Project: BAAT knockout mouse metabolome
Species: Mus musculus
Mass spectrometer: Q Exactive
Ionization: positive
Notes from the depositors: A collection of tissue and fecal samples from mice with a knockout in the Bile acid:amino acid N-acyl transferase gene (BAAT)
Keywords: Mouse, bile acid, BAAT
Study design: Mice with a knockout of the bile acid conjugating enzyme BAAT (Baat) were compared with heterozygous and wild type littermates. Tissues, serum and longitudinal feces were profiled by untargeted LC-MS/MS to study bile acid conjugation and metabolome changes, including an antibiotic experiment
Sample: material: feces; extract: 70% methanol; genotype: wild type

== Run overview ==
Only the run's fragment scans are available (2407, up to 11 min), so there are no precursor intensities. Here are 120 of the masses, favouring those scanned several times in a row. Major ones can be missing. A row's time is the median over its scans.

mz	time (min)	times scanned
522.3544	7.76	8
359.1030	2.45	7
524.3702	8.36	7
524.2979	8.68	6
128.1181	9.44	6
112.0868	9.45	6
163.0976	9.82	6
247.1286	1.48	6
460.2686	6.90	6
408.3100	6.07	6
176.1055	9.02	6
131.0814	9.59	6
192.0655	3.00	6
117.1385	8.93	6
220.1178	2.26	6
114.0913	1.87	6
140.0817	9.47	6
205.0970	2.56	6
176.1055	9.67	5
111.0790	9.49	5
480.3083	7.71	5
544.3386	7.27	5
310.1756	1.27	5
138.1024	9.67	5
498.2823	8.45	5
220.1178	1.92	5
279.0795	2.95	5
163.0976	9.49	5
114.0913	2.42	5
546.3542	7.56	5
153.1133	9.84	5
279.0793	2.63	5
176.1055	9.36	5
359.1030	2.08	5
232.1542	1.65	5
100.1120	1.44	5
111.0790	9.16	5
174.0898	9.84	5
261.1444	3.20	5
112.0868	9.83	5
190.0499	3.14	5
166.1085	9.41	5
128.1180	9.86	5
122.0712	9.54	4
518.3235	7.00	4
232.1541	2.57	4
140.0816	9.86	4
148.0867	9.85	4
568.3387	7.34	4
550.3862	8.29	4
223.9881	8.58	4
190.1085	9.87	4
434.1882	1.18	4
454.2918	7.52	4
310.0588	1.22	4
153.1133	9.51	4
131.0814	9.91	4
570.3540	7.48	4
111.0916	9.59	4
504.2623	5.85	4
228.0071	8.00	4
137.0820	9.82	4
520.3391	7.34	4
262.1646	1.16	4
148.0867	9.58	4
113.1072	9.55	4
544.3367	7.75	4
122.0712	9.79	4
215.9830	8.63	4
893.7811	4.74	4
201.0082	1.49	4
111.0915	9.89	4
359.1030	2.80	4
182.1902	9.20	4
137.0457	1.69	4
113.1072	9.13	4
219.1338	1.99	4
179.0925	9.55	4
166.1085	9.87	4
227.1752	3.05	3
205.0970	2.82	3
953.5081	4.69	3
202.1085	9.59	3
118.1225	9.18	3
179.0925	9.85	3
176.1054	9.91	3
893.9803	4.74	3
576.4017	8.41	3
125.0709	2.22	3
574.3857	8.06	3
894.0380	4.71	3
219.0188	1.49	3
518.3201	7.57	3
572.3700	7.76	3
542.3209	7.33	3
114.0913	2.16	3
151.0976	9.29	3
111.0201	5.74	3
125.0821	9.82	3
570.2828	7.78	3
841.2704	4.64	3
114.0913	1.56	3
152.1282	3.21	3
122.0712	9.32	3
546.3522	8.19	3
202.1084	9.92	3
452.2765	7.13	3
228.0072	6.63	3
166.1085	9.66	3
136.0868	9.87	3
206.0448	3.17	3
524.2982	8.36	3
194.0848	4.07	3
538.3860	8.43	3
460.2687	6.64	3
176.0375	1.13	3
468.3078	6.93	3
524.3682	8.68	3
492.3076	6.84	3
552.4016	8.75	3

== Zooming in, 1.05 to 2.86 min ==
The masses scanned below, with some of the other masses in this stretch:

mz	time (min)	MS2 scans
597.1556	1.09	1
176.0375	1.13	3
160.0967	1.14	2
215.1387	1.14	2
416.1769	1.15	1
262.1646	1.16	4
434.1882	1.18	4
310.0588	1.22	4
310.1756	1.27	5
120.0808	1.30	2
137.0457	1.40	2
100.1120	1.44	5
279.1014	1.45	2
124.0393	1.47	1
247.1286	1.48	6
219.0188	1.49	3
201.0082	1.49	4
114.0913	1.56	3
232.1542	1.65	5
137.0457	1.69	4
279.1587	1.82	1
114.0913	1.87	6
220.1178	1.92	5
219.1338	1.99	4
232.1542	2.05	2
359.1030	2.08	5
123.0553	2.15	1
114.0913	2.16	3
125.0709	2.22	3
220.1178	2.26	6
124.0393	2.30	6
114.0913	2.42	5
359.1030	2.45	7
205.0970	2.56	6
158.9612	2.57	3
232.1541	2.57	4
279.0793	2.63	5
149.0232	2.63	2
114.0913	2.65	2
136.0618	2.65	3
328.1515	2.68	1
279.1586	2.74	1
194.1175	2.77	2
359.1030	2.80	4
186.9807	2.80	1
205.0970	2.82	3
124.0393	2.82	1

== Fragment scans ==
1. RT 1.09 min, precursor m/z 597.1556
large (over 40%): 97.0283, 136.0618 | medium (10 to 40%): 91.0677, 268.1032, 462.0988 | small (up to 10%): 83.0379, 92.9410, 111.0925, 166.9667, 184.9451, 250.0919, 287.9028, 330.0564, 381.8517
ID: [M+H]+ of C20H25N10O10P; a weak lead is Nc1ncnc2c1ncn2C1OC(COP(=O)(O)OC2C(CO)OC(n3cnc4c(N)ncnc43)C2O)C(O)C1O or something close to it. (p = 0.52).
Peaks: m/z 97.0283 C5H5O2+; m/z 136.0618 C5H6N5+
Ranked candidates for C20H25N10O10P [M+H]+: Nc1ncnc2c1ncn2C1OC(COP(=O)(O)OC2C(CO)OC(n3cnc4c(N)ncnc43)C2O)C(O)C1O: 32%; Nc1ncnc2c1ncn2C1OC(COP(=O)(O)OC2C(O)C(CO)OC2n2cnc3c(N)ncnc32)C(O)C1O: 10%; Nc1ncnc2c1ncn2C1OC(COP(=O)(O)OCC2OC(n3cnc4c(N)ncnc43)C(O)C2O)C(O)C1O: 4%; COC1OC(n2cnc3c(N)ncnc32)C(O)C1OP(=O)(O)OCC1OC(n2cnc3c(N)ncnc32)C(O)C1O: 4%; other: 50%

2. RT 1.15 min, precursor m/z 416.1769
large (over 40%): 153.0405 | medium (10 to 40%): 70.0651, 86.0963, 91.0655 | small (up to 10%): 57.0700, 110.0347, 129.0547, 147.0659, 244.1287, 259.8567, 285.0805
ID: Best ion formula, uncertain: C16H26N5O8+. This ion alone may not settle the call. (p = 0.63).
Peaks: m/z 57.0700 C4H9+; m/z 70.0651 C4H8N+; m/z 86.0963 C5H12N+; m/z 110.0347 C4H4N3O+; m/z 129.0547 C6H9O3+; m/z 153.0405 C5H5N4O2+; m/z 244.1287 C10H18N3O4+

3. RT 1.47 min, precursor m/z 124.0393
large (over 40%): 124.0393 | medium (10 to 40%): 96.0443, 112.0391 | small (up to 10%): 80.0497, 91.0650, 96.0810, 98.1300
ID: Ion C6H6NO2+, likely [M+H]+ of C6H5NO2; structure open. (p = 0.79).
Peaks: m/z 80.0497 C5H6N+; m/z 96.0443 C5H6NO+; m/z 124.0393 precursor

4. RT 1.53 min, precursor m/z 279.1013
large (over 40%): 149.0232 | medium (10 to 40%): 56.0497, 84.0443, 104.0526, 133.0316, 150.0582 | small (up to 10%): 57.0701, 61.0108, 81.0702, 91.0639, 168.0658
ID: Tentatively gamma-Glutamylmethionine, CSCCC(NC(=O)CCC(N)C(=O)O)C(=O)O (C10H18N2O5S, [M+H]+). (p = 0.70). Class: Carboxylic acids and derivatives.
Peaks: m/z 56.0497 C3H6N+; m/z 57.0701 C4H9+; m/z 61.0108 C2H5S+; m/z 81.0702 C6H9+; m/z 84.0443 C4H6NO+; m/z 104.0526 C4H10NS+; m/z 133.0316 C5H9O2S+; m/z 149.0232 C8H5O3+; m/z 150.0582 C5H12NO2S+; m/z 168.0658 C8H10NO3+
Ranked candidates for C10H18N2O5S [M+H]+: gamma-Glutamylmethionine, CSCCC(NC(=O)CCC(N)C(=O)O)C(=O)O: 70%; other: 30%

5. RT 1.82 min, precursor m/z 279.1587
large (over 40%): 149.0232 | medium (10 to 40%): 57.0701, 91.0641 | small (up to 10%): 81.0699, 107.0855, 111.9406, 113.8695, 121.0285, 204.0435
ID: [M+H]+ of C16H22O4; a weak lead is Dibutyl phthalate, CCCCOC(=O)c1ccccc1C(=O)OCCCC or something close to it. (p = 0.65).
Peaks: m/z 57.0701 C4H9+; m/z 81.0699 C6H9+; m/z 107.0855 C8H11+; m/z 121.0285 C7H5O2+; m/z 149.0232 C8H5O3+

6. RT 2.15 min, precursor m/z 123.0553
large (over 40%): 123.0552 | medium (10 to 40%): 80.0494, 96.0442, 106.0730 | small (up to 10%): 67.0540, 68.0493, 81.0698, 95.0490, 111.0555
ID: [M+H]+ of C6H6N2O, probably Nicotinamide, NC(=O)c1cccnc1. (p = 0.84).
Peaks: m/z 67.0540 C5H7+; m/z 68.0493 C4H6N+; m/z 80.0494 C5H6N+; m/z 96.0442 C5H6NO+; m/z 123.0552 precursor
Ranked candidates for C6H6N2O [M+H]+: Nicotinamide, NC(=O)c1cccnc1: 84%; Isonicotinamide, NC(=O)c1ccncc1: 5%; other: 11%

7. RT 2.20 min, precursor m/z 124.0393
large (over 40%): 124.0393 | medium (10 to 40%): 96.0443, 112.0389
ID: Ion formula C6H6NO2+; adduct and structure open. (p = 0.96).
Peaks: m/z 96.0443 C5H6NO+; m/z 124.0393 precursor
Ranked candidates for C6H5NO2 [M+H]+: 5-hydroxypyridine-2-carbaldehyde, O=Cc1ccc(O)cn1: 6%; 3-hydroxypyridine-2-carbaldehyde, O=Cc1ncccc1O: 4%; other: 90%

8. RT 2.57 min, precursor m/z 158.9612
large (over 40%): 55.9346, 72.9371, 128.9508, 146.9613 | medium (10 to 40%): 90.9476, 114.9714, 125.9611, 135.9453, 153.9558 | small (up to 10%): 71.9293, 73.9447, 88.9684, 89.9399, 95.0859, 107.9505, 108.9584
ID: Reads as inorganic or metal-containing ion. (p = 0.80)

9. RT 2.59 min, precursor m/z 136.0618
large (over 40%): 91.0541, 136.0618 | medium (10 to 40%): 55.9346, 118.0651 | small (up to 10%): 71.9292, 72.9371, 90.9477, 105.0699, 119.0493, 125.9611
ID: Ion formula C5H6N5+; adduct and structure open. Some main peaks are unassigned, so the spectrum may be mixed.

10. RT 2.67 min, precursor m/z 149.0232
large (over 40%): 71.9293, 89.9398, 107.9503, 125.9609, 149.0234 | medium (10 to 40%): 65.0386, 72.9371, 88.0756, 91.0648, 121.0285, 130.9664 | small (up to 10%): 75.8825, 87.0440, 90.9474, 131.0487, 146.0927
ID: Ion formula C8H5O3+; adduct and structure open. Possibly formed in the source. Some main peaks are unassigned, so the spectrum may be mixed.

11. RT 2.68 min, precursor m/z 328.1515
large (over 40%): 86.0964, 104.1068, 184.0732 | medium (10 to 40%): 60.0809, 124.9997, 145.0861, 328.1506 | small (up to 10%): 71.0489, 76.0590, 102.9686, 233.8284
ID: A weak lead: LPC 4:0, C12H26NO7P, [M+H]+. (p = 0.62).
Peaks: m/z 60.0809 C3H10N+; m/z 71.0489 C4H7O+; m/z 86.0964 C5H12N+; m/z 104.1068 C5H14NO+; m/z 124.9997 C2H6O4P+; m/z 145.0861 C7H13O3+; m/z 184.0732 C5H15NO4P+; m/z 328.1506 precursor

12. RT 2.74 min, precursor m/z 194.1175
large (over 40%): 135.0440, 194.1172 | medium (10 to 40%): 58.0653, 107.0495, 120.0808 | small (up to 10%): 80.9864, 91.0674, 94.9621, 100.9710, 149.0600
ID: Tentatively (4-carboxyphenyl)methyl-trimethylazanium, C[N+](C)(C)Cc1ccc(C(=O)O)cc1 (C11H16NO2, [M]+). (p = 0.56).
Peaks: m/z 58.0653 C3H8N+; m/z 107.0495 C7H7O+; m/z 120.0808 C8H10N+; m/z 135.0440 C8H7O2+; m/z 149.0600 C9H9O2+; m/z 194.1172 precursor
Ranked candidates for C11H16NO2 [M]+: (4-carboxyphenyl)methyl-trimethylazanium, C[N+](C)(C)Cc1ccc(C(=O)O)cc1: 56%; (3-carboxyphenyl)methyl-trimethylazanium, C[N+](C)(C)Cc1cccc(C(=O)O)c1: 6%; other: 38%

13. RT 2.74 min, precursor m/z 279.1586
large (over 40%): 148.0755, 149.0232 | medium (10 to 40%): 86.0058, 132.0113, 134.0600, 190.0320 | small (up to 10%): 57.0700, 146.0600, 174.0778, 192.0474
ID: Ion C16H23O4+, likely [M+H]+ of C16H22O4; structure open. Some main peaks are unassigned, so the spectrum may be mixed.

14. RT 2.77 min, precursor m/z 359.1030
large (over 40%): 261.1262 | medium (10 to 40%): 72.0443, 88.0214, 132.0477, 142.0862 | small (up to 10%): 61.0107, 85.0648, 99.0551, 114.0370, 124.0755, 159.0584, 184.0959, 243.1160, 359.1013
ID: [M+H]+ of C11H23N2O7PS, probably Phosphopantetheine, CC(C)(COP(=O)(O)O)C(O)C(=O)NCCC(=O)NCCS. (p = 0.80).
Peaks: m/z 61.0107 C2H5S+; m/z 72.0443 C3H6NO+; m/z 85.0648 C5H9O+; m/z 88.0214 C3H6NS+; m/z 99.0551 C4H7N2O+; m/z 114.0370 C5H8NS+; m/z 124.0755 C7H10NO+; m/z 132.0477 C5H10NOS+ from *CCC(=O)NCCS; m/z 142.0862 C7H12NO2+; m/z 159.0584 C6H11N2OS+; m/z 184.0959 C9H14NO3+; m/z 261.1262 C11H21N2O3S+ from *CC(C)(C)C(O)C(=O)NCCC(=O)NCCS; m/z 359.1013 precursor
Ranked candidates for C11H23N2O7PS [M+H]+: Phosphopantetheine, CC(C)(COP(=O)(O)O)C(O)C(=O)NCCC(=O)NCCS: 80%; other: 20%

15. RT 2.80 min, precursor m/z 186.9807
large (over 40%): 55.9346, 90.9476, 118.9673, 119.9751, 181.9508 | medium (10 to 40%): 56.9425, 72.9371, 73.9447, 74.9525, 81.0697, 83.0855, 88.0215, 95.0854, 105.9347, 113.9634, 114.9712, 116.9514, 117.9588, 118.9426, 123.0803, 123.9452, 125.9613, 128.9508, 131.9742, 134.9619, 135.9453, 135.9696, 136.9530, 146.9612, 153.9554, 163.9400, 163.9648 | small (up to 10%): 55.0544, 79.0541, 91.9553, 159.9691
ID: Reads as inorganic or metal-containing ion. (p = 0.80)

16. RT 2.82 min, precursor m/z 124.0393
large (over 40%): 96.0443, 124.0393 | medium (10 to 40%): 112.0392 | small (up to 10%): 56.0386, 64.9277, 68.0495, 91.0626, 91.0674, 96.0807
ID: Ion C6H6NO2+, likely [M+H]+ of C6H5NO2; structure open. (p = 0.77).
Peaks: m/z 68.0495 C4H6N+; m/z 96.0443 C5H6NO+; m/z 124.0393 precursor

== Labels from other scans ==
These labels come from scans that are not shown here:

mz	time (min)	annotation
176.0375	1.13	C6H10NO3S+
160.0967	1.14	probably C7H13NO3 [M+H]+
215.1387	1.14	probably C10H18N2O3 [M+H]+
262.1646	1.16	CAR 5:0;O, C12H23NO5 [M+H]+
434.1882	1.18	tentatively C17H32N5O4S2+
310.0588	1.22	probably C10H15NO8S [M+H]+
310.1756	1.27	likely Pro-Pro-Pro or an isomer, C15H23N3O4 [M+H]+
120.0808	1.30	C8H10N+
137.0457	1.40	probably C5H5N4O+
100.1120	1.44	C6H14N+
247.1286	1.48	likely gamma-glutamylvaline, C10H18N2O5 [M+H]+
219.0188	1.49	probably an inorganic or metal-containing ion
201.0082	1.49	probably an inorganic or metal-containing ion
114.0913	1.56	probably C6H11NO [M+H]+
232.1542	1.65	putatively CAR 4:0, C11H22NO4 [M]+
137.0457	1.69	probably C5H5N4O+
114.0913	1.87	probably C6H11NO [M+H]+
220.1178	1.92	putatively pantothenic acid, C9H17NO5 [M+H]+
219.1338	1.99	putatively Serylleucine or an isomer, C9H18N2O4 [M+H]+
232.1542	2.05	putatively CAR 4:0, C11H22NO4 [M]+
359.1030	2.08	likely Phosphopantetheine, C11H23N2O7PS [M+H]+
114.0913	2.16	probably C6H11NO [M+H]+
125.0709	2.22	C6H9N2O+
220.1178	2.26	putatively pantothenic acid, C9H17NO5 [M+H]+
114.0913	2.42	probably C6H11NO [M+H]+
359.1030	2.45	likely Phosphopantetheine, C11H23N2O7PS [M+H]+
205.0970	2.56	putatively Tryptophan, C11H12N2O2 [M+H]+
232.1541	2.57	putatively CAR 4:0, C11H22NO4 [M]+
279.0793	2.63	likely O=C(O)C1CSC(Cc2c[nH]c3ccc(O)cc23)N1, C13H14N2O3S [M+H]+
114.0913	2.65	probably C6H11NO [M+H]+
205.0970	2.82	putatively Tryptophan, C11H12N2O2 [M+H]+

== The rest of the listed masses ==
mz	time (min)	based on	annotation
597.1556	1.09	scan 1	tentatively Nc1ncnc2c1ncn2C1OC(COP(=O)(O)OC2C(CO)OC(n3cnc4c(N)ncnc43)C2O)C(O)C1O or an isomer, C20H25N10O10P [M+H]+
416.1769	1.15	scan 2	tentatively C16H26N5O8+
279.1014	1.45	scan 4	tentatively gamma-Glutamylmethionine, C10H18N2O5S [M+H]+
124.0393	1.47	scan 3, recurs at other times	probably C6H5NO2 [M+H]+ (perhaps background, or a peak's tail)
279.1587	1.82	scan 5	tentatively Dibutyl phthalate or an isomer, C16H22O4 [M+H]+, usually a lab contaminant
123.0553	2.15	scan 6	likely Nicotinamide, C6H6N2O [M+H]+
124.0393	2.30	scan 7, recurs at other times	C6H6NO2+ (perhaps background, or a peak's tail)
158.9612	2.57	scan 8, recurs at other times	probably an inorganic or metal-containing ion (perhaps background, or a peak's tail)
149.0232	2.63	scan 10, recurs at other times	probably C8H5O3+ (the spectrum may be mixed) (perhaps background, or a peak's tail)
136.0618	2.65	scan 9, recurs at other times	probably C5H6N5+ (the spectrum may be mixed) (perhaps background, or a peak's tail)
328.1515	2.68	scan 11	tentatively LPC 4:0, C12H26NO7P [M+H]+
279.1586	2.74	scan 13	probably C16H22O4 [M+H]+ (the spectrum may be mixed)
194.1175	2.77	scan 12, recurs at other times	tentatively (4-carboxyphenyl)methyl-trimethylazanium, C11H16NO2 [M]+, usually a lab contaminant (perhaps background, or a peak's tail)
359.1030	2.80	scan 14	likely Phosphopantetheine, C11H23N2O7PS [M+H]+
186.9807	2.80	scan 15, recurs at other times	probably an inorganic or metal-containing ion (perhaps background, or a peak's tail)
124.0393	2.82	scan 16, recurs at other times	probably C6H5NO2 [M+H]+ (perhaps background, or a peak's tail)